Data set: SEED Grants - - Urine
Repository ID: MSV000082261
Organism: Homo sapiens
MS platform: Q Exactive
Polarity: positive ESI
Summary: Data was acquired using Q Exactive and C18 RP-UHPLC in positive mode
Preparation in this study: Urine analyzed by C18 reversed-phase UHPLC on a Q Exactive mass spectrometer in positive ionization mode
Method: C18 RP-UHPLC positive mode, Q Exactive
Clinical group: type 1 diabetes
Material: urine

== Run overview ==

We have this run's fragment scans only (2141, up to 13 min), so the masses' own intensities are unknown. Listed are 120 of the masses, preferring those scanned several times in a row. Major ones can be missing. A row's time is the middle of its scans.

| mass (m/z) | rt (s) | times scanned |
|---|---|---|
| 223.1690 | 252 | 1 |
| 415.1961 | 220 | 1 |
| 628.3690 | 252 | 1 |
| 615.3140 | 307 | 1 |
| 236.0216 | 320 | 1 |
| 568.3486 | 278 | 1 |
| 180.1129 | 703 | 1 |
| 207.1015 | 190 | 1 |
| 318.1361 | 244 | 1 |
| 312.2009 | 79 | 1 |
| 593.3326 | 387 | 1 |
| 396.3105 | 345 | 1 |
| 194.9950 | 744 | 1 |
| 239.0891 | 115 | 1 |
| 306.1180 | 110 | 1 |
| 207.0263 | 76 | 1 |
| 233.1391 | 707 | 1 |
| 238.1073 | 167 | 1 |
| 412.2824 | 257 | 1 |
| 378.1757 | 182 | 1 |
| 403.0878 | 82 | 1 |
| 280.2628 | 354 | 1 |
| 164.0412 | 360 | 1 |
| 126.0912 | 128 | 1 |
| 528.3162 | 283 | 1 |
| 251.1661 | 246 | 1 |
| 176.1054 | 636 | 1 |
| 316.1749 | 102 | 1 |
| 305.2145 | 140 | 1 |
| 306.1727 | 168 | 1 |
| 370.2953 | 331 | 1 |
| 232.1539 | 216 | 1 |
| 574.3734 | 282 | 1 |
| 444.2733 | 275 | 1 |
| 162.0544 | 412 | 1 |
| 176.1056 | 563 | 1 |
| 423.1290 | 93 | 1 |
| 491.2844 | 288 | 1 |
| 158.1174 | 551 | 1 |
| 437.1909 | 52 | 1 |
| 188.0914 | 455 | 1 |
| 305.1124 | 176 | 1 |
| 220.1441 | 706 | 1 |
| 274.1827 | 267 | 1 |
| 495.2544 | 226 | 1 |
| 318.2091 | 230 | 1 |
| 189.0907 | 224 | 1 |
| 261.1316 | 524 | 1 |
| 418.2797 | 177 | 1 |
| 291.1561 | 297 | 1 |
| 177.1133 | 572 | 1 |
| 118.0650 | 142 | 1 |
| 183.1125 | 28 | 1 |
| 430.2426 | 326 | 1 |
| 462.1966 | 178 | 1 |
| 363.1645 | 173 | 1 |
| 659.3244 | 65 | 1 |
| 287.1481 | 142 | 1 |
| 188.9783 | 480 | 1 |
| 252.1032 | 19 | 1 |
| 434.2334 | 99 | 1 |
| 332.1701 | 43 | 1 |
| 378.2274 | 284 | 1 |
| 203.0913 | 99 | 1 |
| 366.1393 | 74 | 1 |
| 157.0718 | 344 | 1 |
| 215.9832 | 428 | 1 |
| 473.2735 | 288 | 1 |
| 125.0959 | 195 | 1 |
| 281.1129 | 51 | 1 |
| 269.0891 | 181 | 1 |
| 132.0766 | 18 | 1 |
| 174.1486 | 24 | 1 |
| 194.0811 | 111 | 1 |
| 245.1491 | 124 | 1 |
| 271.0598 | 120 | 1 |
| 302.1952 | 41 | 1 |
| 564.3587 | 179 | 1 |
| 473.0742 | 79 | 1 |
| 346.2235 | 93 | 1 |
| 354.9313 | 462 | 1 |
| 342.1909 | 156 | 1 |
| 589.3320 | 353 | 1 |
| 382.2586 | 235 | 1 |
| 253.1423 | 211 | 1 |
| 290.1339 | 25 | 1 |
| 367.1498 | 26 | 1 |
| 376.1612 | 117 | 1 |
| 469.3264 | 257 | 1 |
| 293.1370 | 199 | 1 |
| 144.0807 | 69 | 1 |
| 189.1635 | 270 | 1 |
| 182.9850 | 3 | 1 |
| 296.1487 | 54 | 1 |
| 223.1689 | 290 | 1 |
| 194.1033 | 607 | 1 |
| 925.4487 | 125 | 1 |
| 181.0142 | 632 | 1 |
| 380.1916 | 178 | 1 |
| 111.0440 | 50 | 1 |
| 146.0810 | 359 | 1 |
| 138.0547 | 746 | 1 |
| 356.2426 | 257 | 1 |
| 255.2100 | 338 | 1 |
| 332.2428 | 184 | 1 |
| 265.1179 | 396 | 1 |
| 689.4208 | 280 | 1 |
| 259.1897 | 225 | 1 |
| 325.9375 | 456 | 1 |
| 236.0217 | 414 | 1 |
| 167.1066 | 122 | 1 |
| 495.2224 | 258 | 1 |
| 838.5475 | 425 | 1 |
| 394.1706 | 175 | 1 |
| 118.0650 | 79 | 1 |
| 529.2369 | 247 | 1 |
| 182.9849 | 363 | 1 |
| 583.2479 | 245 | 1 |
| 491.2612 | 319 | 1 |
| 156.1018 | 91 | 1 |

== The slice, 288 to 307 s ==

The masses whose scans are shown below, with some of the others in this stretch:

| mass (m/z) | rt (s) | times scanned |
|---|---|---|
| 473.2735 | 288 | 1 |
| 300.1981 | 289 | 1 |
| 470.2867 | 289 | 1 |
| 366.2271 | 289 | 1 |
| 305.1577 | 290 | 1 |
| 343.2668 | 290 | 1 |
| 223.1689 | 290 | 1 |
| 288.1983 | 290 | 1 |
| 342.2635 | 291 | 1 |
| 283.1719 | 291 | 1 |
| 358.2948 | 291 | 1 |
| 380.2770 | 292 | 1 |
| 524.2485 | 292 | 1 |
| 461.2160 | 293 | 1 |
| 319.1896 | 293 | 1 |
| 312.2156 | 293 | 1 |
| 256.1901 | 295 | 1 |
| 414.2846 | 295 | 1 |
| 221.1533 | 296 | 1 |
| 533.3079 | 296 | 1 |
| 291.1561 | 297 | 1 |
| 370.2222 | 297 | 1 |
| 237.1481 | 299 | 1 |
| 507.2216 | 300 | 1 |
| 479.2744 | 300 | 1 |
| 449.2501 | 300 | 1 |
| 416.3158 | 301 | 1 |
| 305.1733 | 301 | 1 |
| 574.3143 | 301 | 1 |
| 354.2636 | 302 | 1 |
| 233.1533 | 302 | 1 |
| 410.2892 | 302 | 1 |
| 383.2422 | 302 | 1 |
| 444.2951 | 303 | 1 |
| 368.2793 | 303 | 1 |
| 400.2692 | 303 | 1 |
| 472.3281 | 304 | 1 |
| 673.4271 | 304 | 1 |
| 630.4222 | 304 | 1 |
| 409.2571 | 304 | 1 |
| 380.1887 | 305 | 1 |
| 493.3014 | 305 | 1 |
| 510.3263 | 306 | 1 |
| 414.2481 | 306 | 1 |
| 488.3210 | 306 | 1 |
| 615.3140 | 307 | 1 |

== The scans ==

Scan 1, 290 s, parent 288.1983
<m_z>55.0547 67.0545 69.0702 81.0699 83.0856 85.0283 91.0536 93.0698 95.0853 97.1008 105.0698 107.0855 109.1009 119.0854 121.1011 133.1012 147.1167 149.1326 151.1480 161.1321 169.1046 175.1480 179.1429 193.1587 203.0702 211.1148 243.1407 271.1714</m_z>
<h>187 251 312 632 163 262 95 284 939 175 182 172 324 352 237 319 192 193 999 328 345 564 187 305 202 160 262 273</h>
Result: Ion formula probably C15H30NO2S+. Estimated probability 0.79.
Peaks: 55.0547 C4H7+; 67.0545 C5H7+; 69.0702 C5H9+; 81.0699 C6H9+; 83.0856 C6H11+; 85.0283 C4H5O2+; 91.0536 C7H7+; 93.0698 C7H9+; 95.0853 C7H11+ (loss of C8H19NO2S); 97.1008 C7H13+ (loss of C8H17NO2S); 105.0698 C8H9+; 107.0855 C8H11+; 109.1009 C8H13+ (loss of C7H17NO2S); 119.0854 C9H11+; 121.1011 C9H13+; 133.1012 C10H13+; 147.1167 C11H15+; 149.1326 C11H17+; 151.1480 C11H19+ (loss of C4H11NO2S); 161.1321 C12H17+; 169.1046 C10H17S+ (loss of C5H13NO2); 175.1480 C13H19+; 179.1429 C12H19O+; 193.1587 C13H21O+; 211.1148 C12H19OS+; 243.1407 C13H23O2S+ (loss of C2H7N); 271.1714 C15H27O2S+ (loss of NH3)

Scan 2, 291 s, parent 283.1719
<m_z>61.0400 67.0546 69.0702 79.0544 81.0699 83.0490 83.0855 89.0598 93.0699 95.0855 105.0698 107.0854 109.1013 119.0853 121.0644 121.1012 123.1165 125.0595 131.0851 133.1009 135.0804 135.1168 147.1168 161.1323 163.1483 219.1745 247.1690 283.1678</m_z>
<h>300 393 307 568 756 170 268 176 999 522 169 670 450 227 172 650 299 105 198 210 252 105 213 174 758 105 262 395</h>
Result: Ion formula probably C16H27O2S+. This ion alone may not settle the call. Estimated probability 0.74.
Peaks: 67.0546 C5H7+; 69.0702 C5H9+; 79.0544 C6H7+; 81.0699 C6H9+; 83.0490 C5H7O+; 83.0855 C6H11+; 93.0699 C7H9+ (loss of C9H18O2S); 95.0855 C7H11+ (loss of C9H16O2S); 105.0698 C8H9+ (loss of C8H18O2S); 107.0854 C8H11+ (loss of C8H16O2S); 109.1013 C8H13+ (loss of C8H14O2S); 119.0853 C9H11+ (loss of C7H16O2S); 121.0644 C8H9O+ (loss of C8H18OS); 121.1012 C9H13+ (loss of C7H14O2S); 123.1165 C9H15+ (loss of C7H12O2S); 125.0595 C7H9O2+ (loss of C9H18S); 131.0851 C10H11+; 133.1009 C10H13+ (loss of C6H14O2S); 135.0804 C9H11O+ (loss of C7H16OS); 135.1168 C10H15+ (loss of C6H12O2S); 147.1168 C11H15+ (loss of C5H12O2S); 161.1323 C12H17+ (loss of C4H10O2S); 163.1483 C12H19+ (loss of C4H8O2S); 219.1745 C15H23O+ (loss of CH4OS); 247.1690 C16H23O2+

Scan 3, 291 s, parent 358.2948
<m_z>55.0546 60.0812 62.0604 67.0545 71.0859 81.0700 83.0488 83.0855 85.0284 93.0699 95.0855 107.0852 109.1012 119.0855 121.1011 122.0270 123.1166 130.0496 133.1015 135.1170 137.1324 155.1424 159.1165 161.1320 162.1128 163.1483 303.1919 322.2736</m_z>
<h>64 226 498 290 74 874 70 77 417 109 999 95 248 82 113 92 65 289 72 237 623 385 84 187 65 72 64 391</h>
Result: Ion formula probably C20H40NO4+. Estimated probability 0.72.
Peaks: 55.0546 C4H7+; 60.0812 C3H10N+; 62.0604 C2H8NO+; 67.0545 C5H7+; 71.0859 C5H11+; 81.0700 C6H9+; 83.0488 C5H7O+; 83.0855 C6H11+; 85.0284 C4H5O2+; 93.0699 C7H9+; 95.0855 C7H11+; 107.0852 C8H11+; 109.1012 C8H13+; 119.0855 C9H11+; 121.1011 C9H13+; 123.1166 C9H15+; 130.0496 C5H8NO3+; 133.1015 C10H13+; 135.1170 C10H15+; 137.1324 C10H17+; 155.1424 C10H19O+; 159.1165 C12H15+; 161.1320 C12H17+; 162.1128 C7H16NO3+ (loss of C13H24O); 163.1483 C12H19+; 322.2736 C20H36NO2+ (loss of 2 H2O)

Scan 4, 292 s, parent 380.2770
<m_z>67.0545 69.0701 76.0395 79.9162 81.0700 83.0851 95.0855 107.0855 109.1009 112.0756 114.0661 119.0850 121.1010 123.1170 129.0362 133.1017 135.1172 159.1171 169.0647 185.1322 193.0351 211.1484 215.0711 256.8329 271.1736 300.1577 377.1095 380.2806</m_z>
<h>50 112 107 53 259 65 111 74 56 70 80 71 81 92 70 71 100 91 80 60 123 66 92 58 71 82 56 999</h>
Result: Fragments with one fitting formula: 159.1171 C12H15+, 135.1172 C10H15+, 133.1017 C10H13+, 123.1170 C9H15+, 121.1010 C9H13+, 119.0850 C9H11+, 114.0661 C4H8N3O+, 112.0756 C6H10NO+, 109.1009 C8H13+, 107.0855 C8H11+, 95.0855 C7H11+, 83.0851 C6H11+, 81.0700 C6H9+, 76.0395 C2H6NO2+, 69.0701 C5H9+, 67.0545 C5H7+. No formula scored well. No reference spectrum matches.

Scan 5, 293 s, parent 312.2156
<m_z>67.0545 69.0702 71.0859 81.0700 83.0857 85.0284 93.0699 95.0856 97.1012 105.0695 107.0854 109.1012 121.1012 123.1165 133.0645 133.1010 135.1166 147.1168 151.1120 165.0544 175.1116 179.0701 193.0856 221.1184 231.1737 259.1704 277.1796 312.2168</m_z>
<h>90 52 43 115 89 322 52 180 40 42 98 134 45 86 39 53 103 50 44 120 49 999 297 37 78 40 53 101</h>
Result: Ion formula probably C17H30NO4+.

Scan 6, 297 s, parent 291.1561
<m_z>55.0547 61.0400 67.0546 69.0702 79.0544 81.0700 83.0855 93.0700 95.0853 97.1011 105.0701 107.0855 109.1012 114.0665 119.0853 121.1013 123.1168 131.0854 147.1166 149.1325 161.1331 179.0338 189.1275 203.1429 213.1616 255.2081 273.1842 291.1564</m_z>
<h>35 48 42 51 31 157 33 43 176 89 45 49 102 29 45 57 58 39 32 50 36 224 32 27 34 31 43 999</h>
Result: Ion formula probably C15H24NaO4+. Estimated probability 0.61.
Peaks: 55.0547 C4H7+; 67.0546 C5H7+; 69.0702 C5H9+; 79.0544 C6H7+; 81.0700 C6H9+; 83.0855 C6H11+; 93.0700 C7H9+ (loss of C8H15NaO4); 95.0853 C7H11+ (loss of C8H13NaO4); 97.1011 C7H13+ (loss of C8H11NaO4); 105.0701 C8H9+ (loss of C7H15NaO4); 107.0855 C8H11+ (loss of C7H13NaO4); 109.1012 C8H13+ (loss of C7H11NaO4); 119.0853 C9H11+ (loss of C6H13NaO4); 121.1013 C9H13+ (loss of C6H11NaO4); 123.1168 C9H15+ (loss of C6H9NaO4); 131.0854 C10H11+; 147.1166 C11H15+ (loss of C4H9NaO4); 149.1325 C11H17+ (loss of C4H7NaO4); 161.1331 C12H17+ (loss of C3H7NaO4); 189.1275 C13H17O+; 203.1429 C14H19O+; 291.1564 C15H24NaO4+ precursor

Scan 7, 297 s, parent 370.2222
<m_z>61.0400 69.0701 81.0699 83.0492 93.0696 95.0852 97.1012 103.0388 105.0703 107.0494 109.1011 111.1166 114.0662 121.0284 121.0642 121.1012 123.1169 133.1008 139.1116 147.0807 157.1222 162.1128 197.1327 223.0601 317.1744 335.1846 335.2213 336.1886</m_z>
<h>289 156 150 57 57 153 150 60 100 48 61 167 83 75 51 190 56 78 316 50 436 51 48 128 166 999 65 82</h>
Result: Ion C19H32NO6+, likely [M+NH4]+ of C19H28O6; structure open. Estimated probability 0.92.
Peaks: 69.0701 C5H9+; 81.0699 C6H9+; 83.0492 C5H7O+; 93.0696 C7H9+; 95.0852 C7H11+; 97.1012 C7H13+; 103.0388 C4H7O3+; 105.0703 C8H9+; 107.0494 C7H7O+; 109.1011 C8H13+; 111.1166 C8H15+; 121.0284 C7H5O2+; 121.0642 C8H9O+; 121.1012 C9H13+; 123.1169 C9H15+; 133.1008 C10H13+; 139.1116 C9H15O+; 147.0807 C10H11O+; 157.1222 C9H17O2+; 162.1128 C7H16NO3+; 197.1327 C15H17+; 317.1744 C19H25O4+ (loss of 2 H2O + NH3); 335.1846 C19H27O5+ (loss of H2O + NH3)

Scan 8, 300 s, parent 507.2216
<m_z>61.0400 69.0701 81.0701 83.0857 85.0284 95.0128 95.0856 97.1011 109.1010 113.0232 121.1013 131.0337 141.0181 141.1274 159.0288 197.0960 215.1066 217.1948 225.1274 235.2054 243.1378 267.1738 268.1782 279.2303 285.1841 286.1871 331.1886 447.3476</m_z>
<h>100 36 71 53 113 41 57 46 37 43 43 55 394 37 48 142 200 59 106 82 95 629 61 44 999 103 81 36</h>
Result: Ion C26H35O10+, likely [M+H]+ of C26H34O10; structure open. Estimated probability 0.86.
Peaks: 81.0701 C6H9+; 83.0857 C6H11+; 85.0284 C4H5O2+; 95.0128 C5H3O2+; 95.0856 C7H11+; 97.1011 C7H13+; 113.0232 C5H5O3+; 121.1013 C9H13+; 131.0337 C5H7O4+; 141.0181 C6H5O4+; 159.0288 C6H7O5+; 197.0960 C14H13O+; 215.1066 C14H15O2+; 217.1948 C16H25+; 225.1274 C16H17O+; 235.2054 C16H27O+; 243.1378 C16H19O2+; 267.1738 C19H23O+; 285.1841 C19H25O2+

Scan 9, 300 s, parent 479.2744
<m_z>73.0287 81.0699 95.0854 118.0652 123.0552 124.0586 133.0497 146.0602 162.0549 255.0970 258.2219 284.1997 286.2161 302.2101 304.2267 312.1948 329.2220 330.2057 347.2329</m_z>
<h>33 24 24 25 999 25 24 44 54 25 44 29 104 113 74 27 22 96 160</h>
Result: Ion formula probably C25H39N2O7+. Estimated probability 0.59.
Peaks: 123.0552 C6H7N2O+; 146.0602 C9H8NO+; 162.0549 C9H8NO2+; 258.2219 C18H28N+; 286.2161 C19H28NO+ (loss of C6H11NO6); 302.2101 C19H28NO2+ (loss of C6H11NO5); 304.2267 C19H30NO2+ (loss of C6H9NO5); 330.2057 C20H28NO3+ (loss of C5H11NO4); 347.2329 C20H31N2O3+ (loss of C5H8O4)

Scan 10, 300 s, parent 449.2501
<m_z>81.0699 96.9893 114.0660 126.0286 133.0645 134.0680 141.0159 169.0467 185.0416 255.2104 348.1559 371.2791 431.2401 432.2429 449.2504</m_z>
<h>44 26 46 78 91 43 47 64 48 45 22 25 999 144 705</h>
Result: Ion C23H38NaO7+, likely [M+Na]+ of C23H38O7; structure open. Estimated probability 0.94.
Peaks: 81.0699 C6H9+; 133.0645 C9H9O+; 141.0159 C4H6NaO4+; 169.0467 C6H10NaO4+; 185.0416 C6H10NaO5+; 255.2104 C19H27+; 431.2401 C23H36NaO6+ (loss of H2O); 449.2504 C23H38NaO7+ precursor
Ranked candidates for C23H38O7 [M+Na]+: 0.10 CCCCCC(O)C=CC1C2CC(OO2)C1CC=CCCCC(=O)OCC(O)CO; 0.07 2-glyceryl-prostaglandin H2, CCCCCC(O)C=CC1C2CC(OO2)C1CC=CCCCC(=O)OC(CO)CO; 0.05 Prostaglandin E2-1-glyceryl ester, CCCCCC(O)C=CC1C(O)CC(=O)C1CC=CCCCC(=O)OCC(O)CO; 0.78 not listed

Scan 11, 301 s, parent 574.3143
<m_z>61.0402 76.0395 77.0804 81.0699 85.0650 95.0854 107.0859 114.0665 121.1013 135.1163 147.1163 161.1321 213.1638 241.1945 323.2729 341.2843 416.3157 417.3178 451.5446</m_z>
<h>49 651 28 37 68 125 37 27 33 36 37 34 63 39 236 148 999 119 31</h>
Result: Fragments with one fitting formula: 95.0854 C7H11+, 85.0650 C5H9O+, 76.0395 C2H6NO2+. Formula candidates: C27H48N3O8S+, score 0.30. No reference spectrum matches.

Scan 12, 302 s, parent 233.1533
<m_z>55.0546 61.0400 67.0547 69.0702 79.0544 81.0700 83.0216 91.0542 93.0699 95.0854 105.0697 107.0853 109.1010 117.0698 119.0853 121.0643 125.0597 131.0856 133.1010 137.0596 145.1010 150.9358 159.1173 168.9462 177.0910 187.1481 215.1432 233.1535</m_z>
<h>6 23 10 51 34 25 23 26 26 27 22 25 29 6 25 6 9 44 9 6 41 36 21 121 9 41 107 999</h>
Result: Ion formula C15H21O2+; adduct and structure open. Estimated probability 0.98.
Peaks: 55.0546 C4H7+ (loss of C11H14O2); 67.0547 C5H7+ (loss of C10H14O2); 69.0702 C5H9+ (loss of C10H12O2); 79.0544 C6H7+ (loss of C9H14O2); 81.0700 C6H9+ (loss of C9H12O2); 91.0542 C7H7+ (loss of C8H14O2); 93.0699 C7H9+ (loss of C8H12O2); 95.0854 C7H11+ (loss of C8H10O2); 105.0697 C8H9+ (loss of C7H12O2); 107.0853 C8H11+ (loss of C7H10O2); 109.1010 C8H13+ (loss of C7H8O2); 117.0698 C9H9+ (loss of C6H12O2); 119.0853 C9H11+ (loss of C6H10O2); 121.0643 C8H9O+ (loss of C7H12O); 125.0597 C7H9O2+ (loss of C8H12); 131.0856 C10H11+ (loss of C5H10O2); 133.1010 C10H13+ (loss of C5H8O2); 137.0596 C8H9O2+ (loss of C7H12); 145.1010 C11H13+ (loss of C4H8O2); 159.1173 C12H15+ (loss of C3H6O2); 177.0910 C11H13O2+ (loss of C4H8); 187.1481 C14H19+ (loss of CH2O2); 215.1432 C15H19O+ (loss of H2O); 233.1535 C15H21O2+ precursor

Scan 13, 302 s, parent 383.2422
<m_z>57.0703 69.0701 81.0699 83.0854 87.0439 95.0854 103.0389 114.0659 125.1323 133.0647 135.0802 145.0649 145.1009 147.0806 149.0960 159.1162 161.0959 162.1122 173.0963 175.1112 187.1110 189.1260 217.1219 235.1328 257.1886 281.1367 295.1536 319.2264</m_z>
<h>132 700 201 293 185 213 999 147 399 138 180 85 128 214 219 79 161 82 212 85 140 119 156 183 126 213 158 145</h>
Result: Ion formula probably C21H35O6+. Estimated probability 0.58.
Peaks: 57.0703 C4H9+; 69.0701 C5H9+; 81.0699 C6H9+; 83.0854 C6H11+; 87.0439 C4H7O2+; 95.0854 C7H11+; 103.0389 C4H7O3+; 125.1323 C9H17+; 133.0647 C9H9O+; 135.0802 C9H11O+; 145.0649 C10H9O+; 145.1009 C11H13+; 147.0806 C10H11O+; 149.0960 C10H13O+; 159.1162 C12H15+; 161.0959 C11H13O+; 173.0963 C12H13O+; 175.1112 C12H15O+; 187.1110 C13H15O+; 235.1328 C14H19O3+ (loss of C7H16O3); 295.1536 C16H23O5+ (loss of C5H12O); 319.2264 C20H31O3+ (loss of CH2O2 + H2O)

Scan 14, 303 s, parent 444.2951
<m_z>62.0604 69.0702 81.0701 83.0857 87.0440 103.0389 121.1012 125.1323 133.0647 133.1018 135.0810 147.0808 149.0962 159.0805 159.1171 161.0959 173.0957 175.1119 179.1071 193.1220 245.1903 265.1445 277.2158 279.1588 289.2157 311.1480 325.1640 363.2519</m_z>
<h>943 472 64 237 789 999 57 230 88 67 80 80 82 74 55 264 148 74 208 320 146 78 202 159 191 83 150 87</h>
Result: Elutes with scan 10, and the two masses fit one molecule, C23H38O7, as [M+Na]+ there and [M+NH4]+ here. That would make the ion C23H42NO7+.
Peaks: 69.0702 C5H9+; 81.0701 C6H9+; 83.0857 C6H11+; 87.0440 C4H7O2+; 103.0389 C4H7O3+; 121.1012 C9H13+; 125.1323 C9H17+; 133.0647 C9H9O+; 133.1018 C10H13+; 135.0810 C9H11O+; 147.0808 C10H11O+; 149.0962 C10H13O+; 159.0805 C11H11O+; 159.1171 C12H15+; 161.0959 C11H13O+; 173.0957 C12H13O+; 175.1119 C12H15O+; 179.1071 C11H15O2+; 193.1220 C12H17O2+; 277.2158 C18H29O2+ (loss of C5H13NO5); 363.2519 C22H35O4+

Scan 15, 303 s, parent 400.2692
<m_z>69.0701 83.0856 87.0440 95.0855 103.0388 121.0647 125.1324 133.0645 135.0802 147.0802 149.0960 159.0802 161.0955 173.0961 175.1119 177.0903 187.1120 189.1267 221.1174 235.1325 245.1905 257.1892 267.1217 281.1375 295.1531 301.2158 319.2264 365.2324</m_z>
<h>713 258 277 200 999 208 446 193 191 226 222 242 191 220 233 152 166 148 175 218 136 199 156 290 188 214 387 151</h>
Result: Mass differences fit H2O + NH3 to 365.2324. Formula candidates: C21H38NO6+, score 0.81. Under C21H38NO6+: fragment formulas: 365.2324 C21H33O5+, 319.2264 C20H31O3+, 301.2158 C20H29O2+, 257.1892 C18H25O+, 189.1267 C13H17O+, 187.1120 C13H15O+, 177.0903 C11H13O2+, 175.1119 C12H15O+, 173.0961 C12H13O+, 161.0955 C11H13O+, 159.0802 C11H11O+, 149.0960 C10H13O+, 147.0802 C10H11O+, 135.0802 C9H11O+, 133.0645 C9H9O+, 125.1324 C9H17+, 121.0647 C8H9O+, 103.0388 C4H7O3+, 95.0855 C7H11+, 87.0440 C4H7O2+, 83.0856 C6H11+, 69.0701 C5H9+. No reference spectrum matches.

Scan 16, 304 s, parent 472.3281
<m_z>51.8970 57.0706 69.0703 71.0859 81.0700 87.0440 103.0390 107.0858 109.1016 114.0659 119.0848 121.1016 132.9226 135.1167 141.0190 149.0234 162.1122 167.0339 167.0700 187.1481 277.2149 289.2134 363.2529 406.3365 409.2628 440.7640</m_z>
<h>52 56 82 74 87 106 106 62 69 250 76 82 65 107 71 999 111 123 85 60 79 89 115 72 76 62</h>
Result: Fragments with one fitting formula: 162.1122 C7H16NO3+, 135.1167 C10H15+, 121.1016 C9H13+, 119.0848 C9H11+, 114.0659 C4H8N3O+, 109.1016 C8H13+, 107.0858 C8H11+, 103.0390 C4H7O3+, 87.0440 C4H7O2+, 81.0700 C6H9+, 71.0859 C5H11+, 69.0703 C5H9+. No formula scored well. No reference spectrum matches.

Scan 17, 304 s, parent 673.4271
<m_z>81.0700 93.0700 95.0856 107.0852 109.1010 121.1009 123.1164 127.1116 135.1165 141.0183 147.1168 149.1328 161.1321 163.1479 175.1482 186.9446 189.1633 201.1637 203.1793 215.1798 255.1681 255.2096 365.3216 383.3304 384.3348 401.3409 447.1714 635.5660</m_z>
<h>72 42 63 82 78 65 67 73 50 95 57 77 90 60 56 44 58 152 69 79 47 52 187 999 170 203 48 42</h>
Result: Fragments with one fitting formula: 163.1479 C12H19+, 161.1321 C12H17+, 149.1328 C11H17+, 147.1168 C11H15+, 141.0183 C6H5O4+, 135.1165 C10H15+, 127.1116 C8H15O+, 123.1164 C9H15+, 121.1009 C9H13+, 109.1010 C8H13+, 107.0852 C8H11+, 95.0856 C7H11+, 81.0700 C6H9+. Formula candidates: C37H62NaO9+, score 0.20. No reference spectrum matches.

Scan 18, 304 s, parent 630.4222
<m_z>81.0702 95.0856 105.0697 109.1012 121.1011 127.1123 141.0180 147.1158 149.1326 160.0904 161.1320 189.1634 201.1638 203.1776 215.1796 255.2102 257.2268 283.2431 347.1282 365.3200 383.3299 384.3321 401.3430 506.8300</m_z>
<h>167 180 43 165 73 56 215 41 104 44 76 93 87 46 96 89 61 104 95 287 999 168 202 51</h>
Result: Ion C33H60NO10+, likely [M+NH4]+ of C33H56O10; structure open.

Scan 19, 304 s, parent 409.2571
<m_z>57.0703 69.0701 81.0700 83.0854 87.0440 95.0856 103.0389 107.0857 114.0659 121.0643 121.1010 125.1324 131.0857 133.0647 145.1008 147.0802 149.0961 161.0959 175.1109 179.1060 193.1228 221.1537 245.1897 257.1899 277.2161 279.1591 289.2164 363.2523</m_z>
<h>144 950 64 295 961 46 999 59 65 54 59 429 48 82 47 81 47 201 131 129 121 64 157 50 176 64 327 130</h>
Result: Ion formula probably C23H37O6+. Estimated probability 0.61.
Peaks: 57.0703 C4H9+; 69.0701 C5H9+; 81.0700 C6H9+; 83.0854 C6H11+; 87.0440 C4H7O2+; 95.0856 C7H11+; 103.0389 C4H7O3+; 107.0857 C8H11+; 121.0643 C8H9O+; 121.1010 C9H13+; 125.1324 C9H17+; 131.0857 C10H11+; 133.0647 C9H9O+; 145.1008 C11H13+; 147.0802 C10H11O+; 149.0961 C10H13O+; 161.0959 C11H13O+; 175.1109 C12H15O+; 179.1060 C11H15O2+; 193.1228 C12H17O2+; 221.1537 C14H21O2+ (loss of C9H16O4); 245.1897 C17H25O+ (loss of C6H12O5); 257.1899 C18H25O+ (loss of C5H12O5); 277.2161 C18H29O2+ (loss of C5H8O4); 279.1591 C16H23O4+ (loss of C7H14O2); 289.2164 C19H29O2+ (loss of C4H8O4); 363.2523 C22H35O4+ (loss of CH2O2)

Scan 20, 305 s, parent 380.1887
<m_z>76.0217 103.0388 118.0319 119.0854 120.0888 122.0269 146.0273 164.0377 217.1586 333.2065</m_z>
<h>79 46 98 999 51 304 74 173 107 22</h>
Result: Ion C20H30NO4S+, likely [M+H]+ of C20H29NO4S; structure open. Estimated probability 0.72.
Peaks: 76.0217 C2H6NS+; 103.0388 C4H7O3+; 118.0319 C4H8NOS+; 119.0854 C9H11+; 122.0269 C3H8NO2S+; 146.0273 C5H8NO2S+; 164.0377 C5H10NO3S+; 217.1586 C15H21O+ (loss of C5H9NO3S)

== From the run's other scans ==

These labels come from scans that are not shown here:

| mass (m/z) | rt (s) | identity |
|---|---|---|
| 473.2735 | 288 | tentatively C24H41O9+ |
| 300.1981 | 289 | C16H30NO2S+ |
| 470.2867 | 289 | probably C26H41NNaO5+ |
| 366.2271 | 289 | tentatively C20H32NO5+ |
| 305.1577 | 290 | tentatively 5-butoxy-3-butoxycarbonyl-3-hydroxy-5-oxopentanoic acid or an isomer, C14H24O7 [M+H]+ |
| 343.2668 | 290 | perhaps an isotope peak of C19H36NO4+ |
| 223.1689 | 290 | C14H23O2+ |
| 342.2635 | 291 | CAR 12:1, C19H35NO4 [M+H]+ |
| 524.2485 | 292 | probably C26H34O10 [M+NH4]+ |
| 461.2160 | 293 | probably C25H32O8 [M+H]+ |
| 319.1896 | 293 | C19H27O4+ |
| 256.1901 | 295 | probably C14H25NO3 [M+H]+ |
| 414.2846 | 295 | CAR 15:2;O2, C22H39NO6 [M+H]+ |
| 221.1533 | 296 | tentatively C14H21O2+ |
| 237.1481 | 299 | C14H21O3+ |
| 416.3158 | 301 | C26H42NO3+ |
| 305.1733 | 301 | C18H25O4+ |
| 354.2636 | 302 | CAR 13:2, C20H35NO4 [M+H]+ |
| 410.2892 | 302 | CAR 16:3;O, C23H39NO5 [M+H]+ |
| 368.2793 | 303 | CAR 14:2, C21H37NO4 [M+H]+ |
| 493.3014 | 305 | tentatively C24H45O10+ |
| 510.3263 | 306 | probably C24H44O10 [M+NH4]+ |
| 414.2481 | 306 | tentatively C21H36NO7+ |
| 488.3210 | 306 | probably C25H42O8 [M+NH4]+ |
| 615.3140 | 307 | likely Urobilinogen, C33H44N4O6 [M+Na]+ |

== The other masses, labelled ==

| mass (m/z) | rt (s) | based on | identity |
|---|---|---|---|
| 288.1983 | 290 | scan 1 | tentatively C15H30NO2S+ |
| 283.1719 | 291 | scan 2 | tentatively C16H27O2S+ |
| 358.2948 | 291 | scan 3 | tentatively C20H40NO4+ |
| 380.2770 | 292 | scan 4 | unknown |
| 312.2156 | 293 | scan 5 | tentatively C17H30NO4+ |
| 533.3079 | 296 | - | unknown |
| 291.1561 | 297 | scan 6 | tentatively C15H24NaO4+ |
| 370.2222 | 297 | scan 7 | probably C19H28O6 [M+NH4]+ |
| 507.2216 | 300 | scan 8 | probably C26H34O10 [M+H]+ |
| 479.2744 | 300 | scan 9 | tentatively C25H39N2O7+ |
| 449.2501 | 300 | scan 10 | probably C23H38O7 [M+Na]+ |
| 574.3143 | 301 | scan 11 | unknown |
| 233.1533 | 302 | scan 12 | C15H21O2+ |
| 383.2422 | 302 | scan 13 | tentatively C21H35O6+ |
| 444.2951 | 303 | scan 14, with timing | probably [M+NH4]+ of the molecule that gives 449.2501 (C23H38O7) |
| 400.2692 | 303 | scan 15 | unknown |
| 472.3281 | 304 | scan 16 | unknown |
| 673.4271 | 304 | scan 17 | unknown |
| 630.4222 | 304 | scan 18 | probably C33H56O10 [M+NH4]+ |
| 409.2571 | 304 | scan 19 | tentatively C23H37O6+ |
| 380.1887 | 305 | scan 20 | probably C20H29NO4S [M+H]+ |

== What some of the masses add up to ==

- At 300 s, 2 masses probably come from one molecule, C23H38O7: 449.2501 [M+Na]+ and 444.2951 [M+NH4]+.